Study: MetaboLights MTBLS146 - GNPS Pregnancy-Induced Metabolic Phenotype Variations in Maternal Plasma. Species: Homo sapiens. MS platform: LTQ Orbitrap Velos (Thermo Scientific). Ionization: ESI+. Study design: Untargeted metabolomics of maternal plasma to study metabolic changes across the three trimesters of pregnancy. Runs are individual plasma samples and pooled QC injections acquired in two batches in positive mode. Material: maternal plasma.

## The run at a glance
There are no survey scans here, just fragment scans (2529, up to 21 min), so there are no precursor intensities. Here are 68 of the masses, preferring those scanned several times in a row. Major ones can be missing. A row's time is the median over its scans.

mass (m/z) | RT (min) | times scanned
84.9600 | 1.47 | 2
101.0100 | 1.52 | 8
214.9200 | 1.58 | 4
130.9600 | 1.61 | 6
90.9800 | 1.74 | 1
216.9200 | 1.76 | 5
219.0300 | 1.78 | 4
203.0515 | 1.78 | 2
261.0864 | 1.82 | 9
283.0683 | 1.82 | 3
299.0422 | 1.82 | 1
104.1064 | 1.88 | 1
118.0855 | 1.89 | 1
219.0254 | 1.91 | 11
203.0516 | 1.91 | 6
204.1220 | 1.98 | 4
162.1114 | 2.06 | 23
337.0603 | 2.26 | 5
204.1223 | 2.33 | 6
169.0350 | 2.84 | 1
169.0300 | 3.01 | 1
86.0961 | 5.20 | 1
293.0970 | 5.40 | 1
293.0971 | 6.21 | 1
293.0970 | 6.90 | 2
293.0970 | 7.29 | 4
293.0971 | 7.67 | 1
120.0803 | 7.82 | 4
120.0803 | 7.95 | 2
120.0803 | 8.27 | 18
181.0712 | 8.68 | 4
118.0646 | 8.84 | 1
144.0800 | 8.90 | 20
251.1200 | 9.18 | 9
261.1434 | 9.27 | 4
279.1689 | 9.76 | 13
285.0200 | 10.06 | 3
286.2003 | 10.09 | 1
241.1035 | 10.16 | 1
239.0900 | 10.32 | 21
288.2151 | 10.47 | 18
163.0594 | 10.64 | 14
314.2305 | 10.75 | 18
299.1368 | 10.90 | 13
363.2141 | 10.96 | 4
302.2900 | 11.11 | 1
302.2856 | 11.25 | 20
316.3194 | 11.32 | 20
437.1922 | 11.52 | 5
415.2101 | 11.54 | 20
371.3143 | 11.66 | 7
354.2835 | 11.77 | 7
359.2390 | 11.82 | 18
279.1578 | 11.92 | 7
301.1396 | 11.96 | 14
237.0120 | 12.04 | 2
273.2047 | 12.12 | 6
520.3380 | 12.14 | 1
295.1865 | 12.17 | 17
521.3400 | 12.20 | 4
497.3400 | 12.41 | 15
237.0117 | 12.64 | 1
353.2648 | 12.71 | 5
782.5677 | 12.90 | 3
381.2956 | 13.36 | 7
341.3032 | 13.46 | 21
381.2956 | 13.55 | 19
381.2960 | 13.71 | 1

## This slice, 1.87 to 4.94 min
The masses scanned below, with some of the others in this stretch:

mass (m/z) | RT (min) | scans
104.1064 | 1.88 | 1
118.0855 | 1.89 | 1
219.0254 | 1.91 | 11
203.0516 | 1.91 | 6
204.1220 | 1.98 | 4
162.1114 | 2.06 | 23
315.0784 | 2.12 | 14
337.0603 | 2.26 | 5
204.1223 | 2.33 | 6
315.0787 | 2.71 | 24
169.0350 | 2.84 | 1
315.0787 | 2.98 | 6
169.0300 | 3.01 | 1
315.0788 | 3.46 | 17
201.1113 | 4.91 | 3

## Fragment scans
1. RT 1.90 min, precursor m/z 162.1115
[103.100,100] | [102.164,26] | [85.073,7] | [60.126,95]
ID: Best ion formula, uncertain: C7H16NO3+. A better scan would help confirm this. Some main peaks are unassigned, so the spectrum may be mixed.

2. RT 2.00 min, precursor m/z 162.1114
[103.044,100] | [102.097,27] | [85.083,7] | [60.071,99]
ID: Composition C7H16NO3+; not identified further. A better scan would help confirm this. Some main peaks are unassigned, so the spectrum may be mixed.

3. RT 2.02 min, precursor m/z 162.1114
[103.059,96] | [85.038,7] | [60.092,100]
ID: Composition C7H16NO3+; not identified further. A better scan would help confirm this. Some main peaks are unassigned, so the spectrum may be mixed.

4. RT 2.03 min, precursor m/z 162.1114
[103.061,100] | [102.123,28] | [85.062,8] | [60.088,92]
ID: Best ion formula, uncertain: C7H16NO3+. A better scan would help confirm this. Some main peaks are unassigned, so the spectrum may be mixed.

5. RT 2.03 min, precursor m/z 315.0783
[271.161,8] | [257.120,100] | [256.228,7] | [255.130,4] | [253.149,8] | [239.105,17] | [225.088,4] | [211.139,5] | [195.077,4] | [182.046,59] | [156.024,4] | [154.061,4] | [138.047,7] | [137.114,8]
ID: Best ion formula, uncertain: C10H16N2NaO8+. Some main peaks are unassigned, so the spectrum may be mixed.

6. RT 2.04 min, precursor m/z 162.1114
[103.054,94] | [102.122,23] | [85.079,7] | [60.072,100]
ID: Best ion formula, uncertain: C7H16NO3+. A better scan would help confirm this. Some main peaks are unassigned, so the spectrum may be mixed.

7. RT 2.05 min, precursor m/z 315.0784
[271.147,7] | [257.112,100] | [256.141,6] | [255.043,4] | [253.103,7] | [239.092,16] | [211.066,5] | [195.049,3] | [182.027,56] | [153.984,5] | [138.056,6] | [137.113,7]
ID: Best ion formula, uncertain: C10H16N2NaO8+. A better scan would help confirm this. Some main peaks are unassigned, so the spectrum may be mixed.

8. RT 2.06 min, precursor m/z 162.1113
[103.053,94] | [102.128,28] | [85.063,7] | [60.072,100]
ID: Best ion formula, uncertain: C7H16NO3+. A better scan would help confirm this. Some main peaks are unassigned, so the spectrum may be mixed.

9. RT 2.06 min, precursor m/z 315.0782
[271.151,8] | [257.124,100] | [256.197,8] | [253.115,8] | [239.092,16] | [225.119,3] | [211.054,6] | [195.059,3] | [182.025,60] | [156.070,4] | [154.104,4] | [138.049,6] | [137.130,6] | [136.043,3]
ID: Best ion formula, uncertain: C10H16N2NaO8+. A better scan would help confirm this. Some main peaks are unassigned, so the spectrum may be mixed.

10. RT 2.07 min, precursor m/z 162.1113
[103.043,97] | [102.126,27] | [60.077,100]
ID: Best ion formula, uncertain: C7H16NO3+. A better scan would help confirm this. Some main peaks are unassigned, so the spectrum may be mixed.

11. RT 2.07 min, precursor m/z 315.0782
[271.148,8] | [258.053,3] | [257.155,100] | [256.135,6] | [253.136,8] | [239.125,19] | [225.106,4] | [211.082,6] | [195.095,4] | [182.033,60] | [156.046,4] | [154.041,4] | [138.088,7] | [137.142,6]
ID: Best ion formula, uncertain: C10H16N2NaO8+. A better scan would help confirm this. Some main peaks are unassigned, so the spectrum may be mixed.

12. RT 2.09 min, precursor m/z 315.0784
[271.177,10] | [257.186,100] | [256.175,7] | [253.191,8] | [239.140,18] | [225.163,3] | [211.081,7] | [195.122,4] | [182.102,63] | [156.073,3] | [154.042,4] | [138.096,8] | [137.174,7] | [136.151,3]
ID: Best ion formula, uncertain: C10H16N2NaO8+. A better scan would help confirm this. Some main peaks are unassigned, so the spectrum may be mixed.

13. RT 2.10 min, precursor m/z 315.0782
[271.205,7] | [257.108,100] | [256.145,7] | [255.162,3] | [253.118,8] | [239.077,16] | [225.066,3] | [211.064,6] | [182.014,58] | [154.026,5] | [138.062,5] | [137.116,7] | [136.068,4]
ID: Best ion formula, uncertain: C10H16N2NaO8+. A better scan would help confirm this. Some main peaks are unassigned, so the spectrum may be mixed.

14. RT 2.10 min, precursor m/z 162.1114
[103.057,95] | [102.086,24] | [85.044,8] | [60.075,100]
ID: Best ion formula, uncertain: C7H16NO3+. A better scan would help confirm this. Some main peaks are unassigned, so the spectrum may be mixed.

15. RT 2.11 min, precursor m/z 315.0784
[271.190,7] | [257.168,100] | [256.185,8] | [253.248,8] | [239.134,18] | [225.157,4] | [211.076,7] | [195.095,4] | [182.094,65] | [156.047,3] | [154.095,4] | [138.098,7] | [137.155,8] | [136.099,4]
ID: Best ion formula, uncertain: C10H16N2NaO8+. A better scan would help confirm this. Some main peaks are unassigned, so the spectrum may be mixed.

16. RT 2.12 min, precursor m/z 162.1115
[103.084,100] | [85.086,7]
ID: Best ion formula, uncertain: C7H16NO3+. A better scan would help confirm this. Some main peaks are unassigned, so the spectrum may be mixed.

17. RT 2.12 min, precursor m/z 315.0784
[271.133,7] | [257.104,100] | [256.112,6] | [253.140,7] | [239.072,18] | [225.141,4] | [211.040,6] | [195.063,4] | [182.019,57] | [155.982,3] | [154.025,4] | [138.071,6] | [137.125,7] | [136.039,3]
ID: Best ion formula, uncertain: C10H16N2NaO8+. A better scan would help confirm this. Some main peaks are unassigned, so the spectrum may be mixed.

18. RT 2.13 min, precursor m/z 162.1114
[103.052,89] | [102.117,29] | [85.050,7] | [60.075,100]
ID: Best ion formula, uncertain: C7H16NO3+. A better scan would help confirm this. Some main peaks are unassigned, so the spectrum may be mixed.

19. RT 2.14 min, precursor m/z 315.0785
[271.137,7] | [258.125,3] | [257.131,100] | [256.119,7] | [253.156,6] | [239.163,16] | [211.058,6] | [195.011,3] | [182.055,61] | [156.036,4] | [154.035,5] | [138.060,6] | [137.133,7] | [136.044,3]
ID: Best ion formula, uncertain: C10H16N2NaO8+. A better scan would help confirm this. Some main peaks are unassigned, so the spectrum may be mixed.

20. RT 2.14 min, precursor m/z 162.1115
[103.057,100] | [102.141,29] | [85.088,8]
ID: Best ion formula, uncertain: C7H16NO3+. A better scan would help confirm this. Some main peaks are unassigned, so the spectrum may be mixed.

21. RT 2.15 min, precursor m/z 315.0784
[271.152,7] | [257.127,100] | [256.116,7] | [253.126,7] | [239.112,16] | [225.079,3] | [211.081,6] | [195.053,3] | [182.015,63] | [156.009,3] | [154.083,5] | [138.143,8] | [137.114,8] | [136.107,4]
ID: Best ion formula, uncertain: C10H16N2NaO8+. A better scan would help confirm this. Some main peaks are unassigned, so the spectrum may be mixed.

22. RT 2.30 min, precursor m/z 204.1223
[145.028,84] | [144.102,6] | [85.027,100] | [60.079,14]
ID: Best ion formula, uncertain: C9H18NO4+. A better scan would help confirm this.
Peaks: 60.079 C3H10N+; 85.027 C4H5O2+; 144.102 C7H14NO2+ loss of C2H4O2

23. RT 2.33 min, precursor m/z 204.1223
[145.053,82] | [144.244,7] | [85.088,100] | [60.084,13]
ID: Composition C9H18NO4+; not identified further. A better scan would help confirm this.

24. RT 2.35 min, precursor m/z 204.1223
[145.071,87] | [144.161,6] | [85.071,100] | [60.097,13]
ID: Composition C9H18NO4+; not identified further. A better scan would help confirm this. Some main peaks are unassigned, so the spectrum may be mixed.

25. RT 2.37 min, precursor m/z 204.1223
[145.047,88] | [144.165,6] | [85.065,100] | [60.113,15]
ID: Best ion formula, uncertain: C9H18NO4+. Some main peaks are unassigned, so the spectrum may be mixed.

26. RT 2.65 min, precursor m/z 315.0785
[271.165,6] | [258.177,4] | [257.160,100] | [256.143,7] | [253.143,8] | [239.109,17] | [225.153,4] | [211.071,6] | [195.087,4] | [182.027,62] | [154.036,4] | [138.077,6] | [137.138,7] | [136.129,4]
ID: Best ion formula, uncertain: C10H16N2NaO8+. A better scan would help confirm this. Some main peaks are unassigned, so the spectrum may be mixed.

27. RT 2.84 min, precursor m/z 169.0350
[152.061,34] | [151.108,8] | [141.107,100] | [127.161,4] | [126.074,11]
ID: Best ion formula, uncertain: C5H5N4O3+. A better scan would help confirm this. Some main peaks are unassigned, so the spectrum may be mixed.

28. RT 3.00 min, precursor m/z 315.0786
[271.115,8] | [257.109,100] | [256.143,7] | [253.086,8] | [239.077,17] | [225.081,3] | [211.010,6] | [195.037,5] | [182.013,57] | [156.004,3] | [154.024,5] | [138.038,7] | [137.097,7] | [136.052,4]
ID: Best ion formula, uncertain: C10H16N2NaO8+. A better scan would help confirm this. Some main peaks are unassigned, so the spectrum may be mixed.

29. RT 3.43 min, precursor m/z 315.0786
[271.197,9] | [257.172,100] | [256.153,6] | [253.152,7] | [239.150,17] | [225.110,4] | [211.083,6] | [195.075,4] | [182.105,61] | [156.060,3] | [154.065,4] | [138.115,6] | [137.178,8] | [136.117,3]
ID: Best ion formula, uncertain: C10H16N2NaO8+. A better scan would help confirm this. Some main peaks are unassigned, so the spectrum may be mixed.

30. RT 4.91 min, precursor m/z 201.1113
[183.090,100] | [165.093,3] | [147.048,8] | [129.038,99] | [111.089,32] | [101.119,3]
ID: Best ion formula, uncertain: C10H17O4+. A better scan would help confirm this. Some main peaks are unassigned, so the spectrum may be mixed.

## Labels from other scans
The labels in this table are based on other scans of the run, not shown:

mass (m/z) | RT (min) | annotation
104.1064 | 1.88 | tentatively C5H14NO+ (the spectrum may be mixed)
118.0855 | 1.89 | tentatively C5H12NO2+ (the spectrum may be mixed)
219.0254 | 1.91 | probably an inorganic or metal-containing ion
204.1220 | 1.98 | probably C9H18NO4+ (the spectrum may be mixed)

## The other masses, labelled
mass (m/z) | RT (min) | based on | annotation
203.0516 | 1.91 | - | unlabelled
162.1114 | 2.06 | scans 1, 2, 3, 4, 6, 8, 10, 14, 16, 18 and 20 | tentatively C7H16NO3+ (the spectrum may be mixed)
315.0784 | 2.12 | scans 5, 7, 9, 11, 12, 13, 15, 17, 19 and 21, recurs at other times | tentatively C10H16N2NaO8+ (the spectrum may be mixed) (perhaps background, or a peak's tail)
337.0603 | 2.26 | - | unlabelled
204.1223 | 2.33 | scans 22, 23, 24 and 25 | tentatively C9H18NO4+
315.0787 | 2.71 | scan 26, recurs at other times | tentatively C10H16N2NaO8+ (the spectrum may be mixed) (perhaps background, or a peak's tail)
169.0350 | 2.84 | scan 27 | tentatively C5H5N4O3+ (the spectrum may be mixed)
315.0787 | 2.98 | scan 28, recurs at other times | tentatively C10H16N2NaO8+ (the spectrum may be mixed) (perhaps background, or a peak's tail)
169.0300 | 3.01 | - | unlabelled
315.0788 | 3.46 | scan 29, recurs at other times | tentatively C10H16N2NaO8+ (the spectrum may be mixed) (perhaps background, or a peak's tail)
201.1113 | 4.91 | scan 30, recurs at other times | tentatively C10H17O4+ (the spectrum may be mixed) (perhaps background, or a peak's tail)